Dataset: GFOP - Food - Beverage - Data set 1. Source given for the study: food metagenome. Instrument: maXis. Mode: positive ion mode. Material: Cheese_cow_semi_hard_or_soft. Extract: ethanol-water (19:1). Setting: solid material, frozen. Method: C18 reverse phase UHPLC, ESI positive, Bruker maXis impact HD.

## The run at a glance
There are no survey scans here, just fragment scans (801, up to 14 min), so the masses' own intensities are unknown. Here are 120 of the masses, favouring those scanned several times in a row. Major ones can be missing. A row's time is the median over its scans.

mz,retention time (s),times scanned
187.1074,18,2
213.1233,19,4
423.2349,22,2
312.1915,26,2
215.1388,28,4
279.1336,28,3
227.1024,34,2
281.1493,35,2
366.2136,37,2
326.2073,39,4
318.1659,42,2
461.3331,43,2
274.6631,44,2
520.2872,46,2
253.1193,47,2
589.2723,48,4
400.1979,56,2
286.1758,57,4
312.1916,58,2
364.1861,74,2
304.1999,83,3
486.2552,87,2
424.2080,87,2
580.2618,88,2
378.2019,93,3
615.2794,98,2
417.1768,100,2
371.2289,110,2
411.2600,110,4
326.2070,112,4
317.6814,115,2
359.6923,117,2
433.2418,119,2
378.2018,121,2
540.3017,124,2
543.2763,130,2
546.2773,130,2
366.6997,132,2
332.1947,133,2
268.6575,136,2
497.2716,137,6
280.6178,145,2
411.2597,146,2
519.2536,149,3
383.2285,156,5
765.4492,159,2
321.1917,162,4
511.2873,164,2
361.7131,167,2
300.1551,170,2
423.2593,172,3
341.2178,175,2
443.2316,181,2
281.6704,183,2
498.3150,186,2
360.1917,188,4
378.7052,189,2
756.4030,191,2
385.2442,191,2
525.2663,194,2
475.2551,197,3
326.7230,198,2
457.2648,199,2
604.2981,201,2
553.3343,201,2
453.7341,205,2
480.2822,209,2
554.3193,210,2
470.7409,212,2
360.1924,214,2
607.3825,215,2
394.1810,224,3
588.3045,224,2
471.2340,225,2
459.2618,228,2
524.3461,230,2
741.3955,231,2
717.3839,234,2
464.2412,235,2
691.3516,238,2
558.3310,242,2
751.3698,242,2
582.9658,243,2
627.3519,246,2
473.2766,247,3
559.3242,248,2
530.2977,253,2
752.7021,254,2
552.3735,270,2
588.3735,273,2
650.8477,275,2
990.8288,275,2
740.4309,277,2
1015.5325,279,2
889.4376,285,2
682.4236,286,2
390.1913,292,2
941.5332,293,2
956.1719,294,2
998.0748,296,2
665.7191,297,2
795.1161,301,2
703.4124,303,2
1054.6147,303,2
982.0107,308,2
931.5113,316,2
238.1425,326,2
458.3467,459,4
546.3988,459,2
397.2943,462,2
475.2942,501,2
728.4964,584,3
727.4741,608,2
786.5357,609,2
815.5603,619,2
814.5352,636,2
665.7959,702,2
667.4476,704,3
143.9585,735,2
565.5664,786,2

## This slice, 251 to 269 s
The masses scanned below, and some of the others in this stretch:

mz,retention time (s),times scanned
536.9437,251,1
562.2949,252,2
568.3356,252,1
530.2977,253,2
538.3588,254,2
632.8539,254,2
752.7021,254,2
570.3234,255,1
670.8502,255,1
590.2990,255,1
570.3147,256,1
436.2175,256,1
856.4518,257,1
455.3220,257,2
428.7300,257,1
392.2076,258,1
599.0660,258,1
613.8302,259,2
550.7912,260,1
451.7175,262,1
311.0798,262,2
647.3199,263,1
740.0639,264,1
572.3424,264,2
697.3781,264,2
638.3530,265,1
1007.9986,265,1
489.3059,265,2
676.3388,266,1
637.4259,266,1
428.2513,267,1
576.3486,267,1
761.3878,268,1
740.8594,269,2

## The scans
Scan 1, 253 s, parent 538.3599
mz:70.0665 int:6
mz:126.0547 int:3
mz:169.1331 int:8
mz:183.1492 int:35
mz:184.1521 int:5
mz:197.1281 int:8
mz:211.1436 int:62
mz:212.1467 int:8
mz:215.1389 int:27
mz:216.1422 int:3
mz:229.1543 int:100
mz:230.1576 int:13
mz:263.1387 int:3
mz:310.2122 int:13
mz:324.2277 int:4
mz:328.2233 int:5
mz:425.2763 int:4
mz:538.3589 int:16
Assigned product ions: 229.1543 C11H21N2O3+, 215.1389 C10H19N2O3+, 211.1436 C11H19N2O2+, 183.1492 C10H19N2O+. Ion C27H48N5O6+, likely [M+H]+ of C27H47N5O6; structure open. Confidence 0.99.

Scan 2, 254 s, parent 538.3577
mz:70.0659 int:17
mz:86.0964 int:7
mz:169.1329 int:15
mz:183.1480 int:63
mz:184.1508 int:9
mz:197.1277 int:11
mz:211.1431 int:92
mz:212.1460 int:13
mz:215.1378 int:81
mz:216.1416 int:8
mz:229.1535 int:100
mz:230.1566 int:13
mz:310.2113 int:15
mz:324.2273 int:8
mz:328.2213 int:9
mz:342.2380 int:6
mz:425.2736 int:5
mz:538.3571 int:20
Fragment formulas: 310.2113 C16H28N3O3+, 229.1535 C11H21N2O3+, 215.1378 C10H19N2O3+, 211.1431 C11H19N2O2+, 183.1480 C10H19N2O+, 70.0659 C4H8N+. Ion C27H48N5O6+, likely [M+H]+ of C27H47N5O6; structure open. Confidence 0.99.

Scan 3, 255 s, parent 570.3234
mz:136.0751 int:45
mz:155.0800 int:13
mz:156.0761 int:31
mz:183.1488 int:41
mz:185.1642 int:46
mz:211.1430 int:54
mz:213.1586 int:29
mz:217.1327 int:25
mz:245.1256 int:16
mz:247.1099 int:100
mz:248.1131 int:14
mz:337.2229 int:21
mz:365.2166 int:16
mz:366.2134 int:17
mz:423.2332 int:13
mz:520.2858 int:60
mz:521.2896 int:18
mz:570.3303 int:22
Best ion formula, uncertain: C25H44N7O8+. This spectrum alone may not be enough to confirm it. Confidence 0.68.

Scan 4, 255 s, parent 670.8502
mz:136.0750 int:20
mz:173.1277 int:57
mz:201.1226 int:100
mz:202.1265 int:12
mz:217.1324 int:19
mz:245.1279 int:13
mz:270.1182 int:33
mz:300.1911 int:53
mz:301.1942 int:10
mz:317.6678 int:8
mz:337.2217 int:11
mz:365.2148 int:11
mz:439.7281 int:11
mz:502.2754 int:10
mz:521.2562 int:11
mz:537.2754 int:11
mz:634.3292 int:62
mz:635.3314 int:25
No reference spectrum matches. No confident formula.

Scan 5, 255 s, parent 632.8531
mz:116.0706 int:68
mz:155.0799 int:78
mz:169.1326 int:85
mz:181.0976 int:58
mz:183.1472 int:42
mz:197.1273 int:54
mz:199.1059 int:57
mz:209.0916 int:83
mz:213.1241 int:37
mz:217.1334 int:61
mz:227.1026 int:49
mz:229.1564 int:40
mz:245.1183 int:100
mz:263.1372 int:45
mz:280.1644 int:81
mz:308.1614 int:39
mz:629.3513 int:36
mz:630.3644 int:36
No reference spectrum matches. No confident formula. Low-mass fragments fit 116.0706 C5H10NO2+.

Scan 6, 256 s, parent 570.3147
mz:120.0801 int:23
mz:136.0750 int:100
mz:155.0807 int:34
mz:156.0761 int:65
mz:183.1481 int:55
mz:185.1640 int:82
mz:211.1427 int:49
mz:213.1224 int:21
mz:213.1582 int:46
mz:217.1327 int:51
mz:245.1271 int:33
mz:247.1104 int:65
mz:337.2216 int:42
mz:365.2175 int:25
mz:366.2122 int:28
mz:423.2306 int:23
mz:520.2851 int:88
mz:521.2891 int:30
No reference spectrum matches. No confident formula. Low-mass fragments fit 156.0761 C6H10N3O2+.

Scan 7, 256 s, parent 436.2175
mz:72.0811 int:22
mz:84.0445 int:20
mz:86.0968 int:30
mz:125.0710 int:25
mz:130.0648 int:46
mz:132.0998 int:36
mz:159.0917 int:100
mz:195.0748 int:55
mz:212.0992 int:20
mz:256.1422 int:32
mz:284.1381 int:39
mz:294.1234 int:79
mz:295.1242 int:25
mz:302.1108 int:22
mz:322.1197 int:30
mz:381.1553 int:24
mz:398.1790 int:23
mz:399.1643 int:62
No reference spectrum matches. No confident formula. Low-mass fragments fit 159.0917 C10H11N2+, 130.0648 C9H8N+, 125.0710 C6H9N2O+, 86.0968 C5H12N+, 72.0811 C4H10N+.

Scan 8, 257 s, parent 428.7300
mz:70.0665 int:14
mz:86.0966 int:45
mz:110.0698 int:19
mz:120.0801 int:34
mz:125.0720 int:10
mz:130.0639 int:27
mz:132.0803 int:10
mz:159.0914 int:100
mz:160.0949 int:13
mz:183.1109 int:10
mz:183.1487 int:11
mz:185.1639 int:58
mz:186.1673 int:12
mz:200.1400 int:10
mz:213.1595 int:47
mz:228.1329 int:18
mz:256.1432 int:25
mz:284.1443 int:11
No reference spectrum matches. No confident formula. Low-mass fragments fit 159.0914 C10H11N2+, 132.0803 C9H10N+, 86.0966 C5H12N+.

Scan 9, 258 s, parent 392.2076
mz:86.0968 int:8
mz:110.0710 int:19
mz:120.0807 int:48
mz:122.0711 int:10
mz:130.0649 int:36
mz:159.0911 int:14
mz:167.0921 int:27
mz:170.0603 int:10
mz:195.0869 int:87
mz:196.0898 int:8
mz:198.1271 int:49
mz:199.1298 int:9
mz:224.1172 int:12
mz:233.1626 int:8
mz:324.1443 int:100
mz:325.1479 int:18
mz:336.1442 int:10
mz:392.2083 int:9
Fragment formulas: 324.1443 C17H18N5O2+, 198.1271 C14H16N+, 195.0869 C8H11N4O2+. [M+H]+, C22H25N5O2, C=CC(C)(C)C12CC3C(=O)NC(Cc4c[nH]cn4)C(=O)N3C1Nc1ccccc12, Roquefortine D [level 2]. Compound class: Indoles and derivatives.

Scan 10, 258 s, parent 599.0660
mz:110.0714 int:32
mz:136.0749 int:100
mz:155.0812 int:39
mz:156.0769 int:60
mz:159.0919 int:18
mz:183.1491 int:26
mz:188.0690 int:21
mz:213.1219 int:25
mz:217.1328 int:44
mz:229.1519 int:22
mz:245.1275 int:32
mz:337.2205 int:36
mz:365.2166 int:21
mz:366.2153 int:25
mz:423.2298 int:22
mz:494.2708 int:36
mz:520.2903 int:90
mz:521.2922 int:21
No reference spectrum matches. No confident formula. Low-mass fragments fit 159.0919 C10H11N2+, 156.0769 C6H10N3O2+, 155.0812 C7H11N2O2+, 110.0714 C5H8N3+.

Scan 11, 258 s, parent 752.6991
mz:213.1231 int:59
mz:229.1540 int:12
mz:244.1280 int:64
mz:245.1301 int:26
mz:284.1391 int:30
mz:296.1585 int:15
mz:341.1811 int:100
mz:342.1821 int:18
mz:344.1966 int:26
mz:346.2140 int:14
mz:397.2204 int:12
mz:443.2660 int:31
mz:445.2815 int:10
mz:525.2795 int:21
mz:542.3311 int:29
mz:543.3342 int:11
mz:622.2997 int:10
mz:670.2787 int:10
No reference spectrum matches. No confident formula.

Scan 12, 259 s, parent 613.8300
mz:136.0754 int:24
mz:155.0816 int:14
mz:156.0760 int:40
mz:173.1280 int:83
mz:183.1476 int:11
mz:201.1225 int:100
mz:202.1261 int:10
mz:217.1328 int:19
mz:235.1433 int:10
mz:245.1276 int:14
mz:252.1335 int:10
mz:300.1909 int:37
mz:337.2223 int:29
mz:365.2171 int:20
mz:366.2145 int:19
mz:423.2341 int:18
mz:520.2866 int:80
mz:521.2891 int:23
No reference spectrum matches. No confident formula. Low-mass fragments fit 173.1280 C8H17N2O2+, 156.0760 C6H10N3O2+, 155.0816 C7H11N2O2+, 136.0754 C8H10NO+.

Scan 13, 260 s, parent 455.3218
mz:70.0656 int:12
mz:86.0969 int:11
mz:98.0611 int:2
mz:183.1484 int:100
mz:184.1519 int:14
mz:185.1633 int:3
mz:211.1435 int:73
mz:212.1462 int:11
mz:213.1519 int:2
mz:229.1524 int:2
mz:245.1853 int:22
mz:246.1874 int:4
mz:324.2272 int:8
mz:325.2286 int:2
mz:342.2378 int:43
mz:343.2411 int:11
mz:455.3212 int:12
Fragment formulas: 211.1435 C11H19N2O2+, 183.1484 C10H19N2O+. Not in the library, but it fragments like diprotin A (CCC(C)C(N)C(=O)N1CCCC1C(=O)NC(C(=O)O)C(C)CC) offset by +113.0841 = +C6H11NO. That gives C23H42N4O5 ([M+H]+). The link is tentative.

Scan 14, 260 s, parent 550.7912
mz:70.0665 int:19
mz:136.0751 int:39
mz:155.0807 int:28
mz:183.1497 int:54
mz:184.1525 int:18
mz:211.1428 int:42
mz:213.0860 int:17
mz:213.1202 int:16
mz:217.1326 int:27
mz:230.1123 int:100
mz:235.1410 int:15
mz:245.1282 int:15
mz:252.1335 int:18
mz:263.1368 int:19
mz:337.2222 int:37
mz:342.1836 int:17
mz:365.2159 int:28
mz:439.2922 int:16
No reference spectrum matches. No confident formula.

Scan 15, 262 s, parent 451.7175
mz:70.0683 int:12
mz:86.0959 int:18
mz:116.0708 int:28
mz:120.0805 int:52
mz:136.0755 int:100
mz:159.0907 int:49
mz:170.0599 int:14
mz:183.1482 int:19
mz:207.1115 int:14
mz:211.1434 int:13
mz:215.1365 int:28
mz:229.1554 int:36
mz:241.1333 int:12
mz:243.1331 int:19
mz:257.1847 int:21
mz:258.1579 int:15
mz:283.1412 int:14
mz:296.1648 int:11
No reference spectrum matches. No confident formula. Low-mass fragments fit 136.0755 C8H10NO+, 116.0708 C5H10NO2+, 86.0959 C5H12N+.

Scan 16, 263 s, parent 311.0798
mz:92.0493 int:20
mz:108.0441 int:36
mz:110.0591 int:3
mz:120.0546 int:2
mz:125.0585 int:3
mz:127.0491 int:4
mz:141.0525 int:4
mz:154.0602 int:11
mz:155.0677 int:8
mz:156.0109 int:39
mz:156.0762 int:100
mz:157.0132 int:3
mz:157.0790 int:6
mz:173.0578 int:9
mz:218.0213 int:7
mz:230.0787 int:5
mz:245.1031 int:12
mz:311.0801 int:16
Peaks explained: 156.0762 C6H10N3O2+, 156.0109 C6H6NO2S+, 108.0441 C6H6NO+. [M+H]+ of C12H14N4O4S, probably Sulfadimethoxine, COc1cc(NS(=O)(=O)c2ccc(N)cc2)nc(OC)n1. Confidence 0.79. Likely class: Benzene and substituted derivatives.
Possible structures for C12H14N4O4S [M+H]+ (probability):
  Sulfadimethoxine, COc1cc(NS(=O)(=O)c2ccc(N)cc2)nc(OC)n1 0.79
  sulphamoprine, COc1cc(OC)nc(NS(=O)(=O)c2ccc(N)cc2)n1 0.09
  Sulfadoxine, COc1ncnc(NS(=O)(=O)c2ccc(N)cc2)c1OC 0.05
  something else 0.07

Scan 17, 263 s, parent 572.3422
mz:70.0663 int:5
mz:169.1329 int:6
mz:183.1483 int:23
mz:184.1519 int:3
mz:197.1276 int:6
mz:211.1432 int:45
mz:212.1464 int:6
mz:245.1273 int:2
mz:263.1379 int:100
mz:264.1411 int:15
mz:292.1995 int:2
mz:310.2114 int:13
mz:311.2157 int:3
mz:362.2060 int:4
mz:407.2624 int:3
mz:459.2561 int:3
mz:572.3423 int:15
Ion C30H46N5O6+, likely [M+H]+ of C30H45N5O6; structure open. A better scan would help confirm this. Confidence 0.76.
Possible structures for C30H45N5O6 [M+H]+ (probability):
  CC(C)CC(NC(=O)C(Cc1ccccc1)NC(=O)C1CCCN1C(=O)C1CCCN1C(=O)C(N)C(C)C)C(=O)O 0.13
  CCC(C)C(NC(=O)C(Cc1ccccc1)NC(=O)C1CCCN1C(=O)C1CCCN1C(=O)C(N)C(C)C)C(=O)O (in silico) 0.03
  something else 0.84

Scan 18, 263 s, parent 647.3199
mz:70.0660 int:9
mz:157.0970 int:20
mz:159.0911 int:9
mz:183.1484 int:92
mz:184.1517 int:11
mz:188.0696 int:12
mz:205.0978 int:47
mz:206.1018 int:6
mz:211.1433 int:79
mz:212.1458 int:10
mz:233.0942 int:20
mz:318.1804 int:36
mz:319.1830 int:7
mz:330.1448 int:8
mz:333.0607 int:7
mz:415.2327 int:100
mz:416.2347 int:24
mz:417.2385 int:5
Peaks explained: 211.1433 C11H19N2O2+, 183.1484 C10H19N2O+. Ion C31H47N6O7S+, likely [M+H]+ of C31H46N6O7S; structure open. Confidence 0.99.

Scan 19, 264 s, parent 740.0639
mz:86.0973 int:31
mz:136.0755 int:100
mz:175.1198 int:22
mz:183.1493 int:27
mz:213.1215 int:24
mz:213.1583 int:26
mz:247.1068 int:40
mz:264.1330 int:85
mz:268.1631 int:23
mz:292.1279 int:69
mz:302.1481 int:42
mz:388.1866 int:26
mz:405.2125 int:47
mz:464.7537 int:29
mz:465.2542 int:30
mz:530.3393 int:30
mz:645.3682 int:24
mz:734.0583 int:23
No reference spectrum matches. No confident formula. Low-mass fragments fit 136.0755 C8H10NO+.

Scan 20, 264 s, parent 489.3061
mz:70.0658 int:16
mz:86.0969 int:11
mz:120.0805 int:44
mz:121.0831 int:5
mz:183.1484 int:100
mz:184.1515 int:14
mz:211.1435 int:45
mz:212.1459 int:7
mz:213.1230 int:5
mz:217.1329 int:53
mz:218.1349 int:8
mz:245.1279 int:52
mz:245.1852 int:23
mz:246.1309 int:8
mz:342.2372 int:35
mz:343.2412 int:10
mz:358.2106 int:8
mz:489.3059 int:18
Peaks explained: 245.1279 C14H17N2O2+, 217.1329 C13H17N2O+, 211.1435 C11H19N2O2+, 183.1484 C10H19N2O+. Ion C26H41N4O5+, likely [M+H]+ of C26H40N4O5; structure open. Confidence 0.98. Likely class: Polypeptides.

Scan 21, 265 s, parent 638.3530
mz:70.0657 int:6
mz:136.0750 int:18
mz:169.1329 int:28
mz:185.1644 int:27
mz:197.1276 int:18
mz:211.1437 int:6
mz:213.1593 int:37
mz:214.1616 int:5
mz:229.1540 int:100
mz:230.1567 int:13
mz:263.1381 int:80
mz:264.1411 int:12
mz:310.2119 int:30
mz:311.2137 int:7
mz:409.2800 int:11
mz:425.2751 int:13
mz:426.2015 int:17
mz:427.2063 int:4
Best ion formula, uncertain: C34H48N5O7+. Confidence 0.56.

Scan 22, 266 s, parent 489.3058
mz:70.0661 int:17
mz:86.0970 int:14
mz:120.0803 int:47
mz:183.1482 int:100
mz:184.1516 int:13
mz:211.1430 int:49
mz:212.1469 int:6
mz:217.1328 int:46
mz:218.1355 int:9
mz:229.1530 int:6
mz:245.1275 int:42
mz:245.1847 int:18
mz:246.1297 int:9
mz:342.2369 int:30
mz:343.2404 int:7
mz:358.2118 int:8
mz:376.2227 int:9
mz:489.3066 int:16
Fragments: 217.1328 C13H17N2O+, 211.1430 C11H19N2O2+, 183.1482 C10H19N2O+. Ion C26H41N4O5+, likely [M+H]+ of C26H40N4O5; structure open. Confidence 0.98. Likely class: Polypeptides.

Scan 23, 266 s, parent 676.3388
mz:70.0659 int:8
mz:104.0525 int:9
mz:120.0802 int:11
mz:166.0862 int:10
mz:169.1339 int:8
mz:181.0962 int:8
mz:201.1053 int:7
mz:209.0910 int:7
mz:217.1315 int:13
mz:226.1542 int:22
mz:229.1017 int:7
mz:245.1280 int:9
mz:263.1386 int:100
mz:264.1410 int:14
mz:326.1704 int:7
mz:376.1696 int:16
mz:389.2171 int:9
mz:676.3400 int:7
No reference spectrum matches. No confident formula. Low-mass fragments fit 169.1339 C9H17N2O+.

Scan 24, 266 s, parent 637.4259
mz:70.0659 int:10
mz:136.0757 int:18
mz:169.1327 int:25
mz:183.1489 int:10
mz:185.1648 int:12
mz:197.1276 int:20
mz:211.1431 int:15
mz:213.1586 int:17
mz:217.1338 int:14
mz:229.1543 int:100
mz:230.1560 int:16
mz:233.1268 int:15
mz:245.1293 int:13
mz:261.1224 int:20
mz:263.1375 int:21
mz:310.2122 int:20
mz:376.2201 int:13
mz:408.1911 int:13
Peaks explained: 310.2122 C16H28N3O3+, 261.1224 C14H17N2O3+, 229.1543 C11H21N2O3+, 197.1276 C10H17N2O2+, 169.1327 C9H17N2O+, 136.0757 C8H10NO+. Ion C32H57N6O7+, likely [M+H]+ of C32H56N6O7; structure open. Confidence 0.80.

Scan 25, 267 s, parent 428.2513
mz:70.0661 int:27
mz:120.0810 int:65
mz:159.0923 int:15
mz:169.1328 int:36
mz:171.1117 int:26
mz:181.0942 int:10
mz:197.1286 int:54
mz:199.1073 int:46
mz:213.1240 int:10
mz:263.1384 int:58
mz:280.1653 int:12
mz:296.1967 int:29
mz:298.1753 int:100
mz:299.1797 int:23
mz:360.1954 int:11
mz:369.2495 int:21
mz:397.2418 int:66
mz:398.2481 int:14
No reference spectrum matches. No confident formula.

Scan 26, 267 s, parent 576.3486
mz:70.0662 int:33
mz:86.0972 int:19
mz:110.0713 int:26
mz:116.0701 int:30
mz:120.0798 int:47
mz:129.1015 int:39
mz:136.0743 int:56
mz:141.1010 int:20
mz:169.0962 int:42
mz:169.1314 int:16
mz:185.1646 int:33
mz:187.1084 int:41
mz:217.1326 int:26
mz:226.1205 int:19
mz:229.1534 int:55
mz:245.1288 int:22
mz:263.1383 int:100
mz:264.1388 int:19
Best ion formula, uncertain: C28H46N7O6+. This spectrum alone may not be enough to confirm it. Confidence 0.52.

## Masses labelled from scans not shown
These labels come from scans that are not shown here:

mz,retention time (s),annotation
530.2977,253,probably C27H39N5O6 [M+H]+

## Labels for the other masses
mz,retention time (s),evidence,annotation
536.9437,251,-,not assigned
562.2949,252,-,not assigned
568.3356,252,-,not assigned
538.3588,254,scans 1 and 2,probably C27H47N5O6 [M+H]+
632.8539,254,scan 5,not assigned
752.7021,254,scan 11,not assigned
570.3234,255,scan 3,tentatively C25H44N7O8+
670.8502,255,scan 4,not assigned
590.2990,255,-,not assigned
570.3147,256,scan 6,not assigned
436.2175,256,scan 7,not assigned
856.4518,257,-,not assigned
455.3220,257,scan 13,probably C23H42N4O5 [M+H]+
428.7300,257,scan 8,not assigned
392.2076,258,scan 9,"putatively Roquefortine D, C22H25N5O2 [M+H]+"
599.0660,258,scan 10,not assigned
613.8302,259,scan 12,not assigned
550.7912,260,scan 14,not assigned
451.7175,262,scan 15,not assigned
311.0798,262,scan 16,"likely Sulfadimethoxine, C12H14N4O4S [M+H]+, often an added standard"
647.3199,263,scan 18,probably C31H46N6O7S [M+H]+
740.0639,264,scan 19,not assigned
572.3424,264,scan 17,probably C30H45N5O6 [M+H]+
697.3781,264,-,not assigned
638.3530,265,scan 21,tentatively C34H48N5O7+
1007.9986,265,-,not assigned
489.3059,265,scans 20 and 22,probably C26H40N4O5 [M+H]+
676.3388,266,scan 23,not assigned
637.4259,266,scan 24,probably C32H56N6O7 [M+H]+
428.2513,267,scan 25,not assigned
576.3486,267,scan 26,tentatively C28H46N7O6+
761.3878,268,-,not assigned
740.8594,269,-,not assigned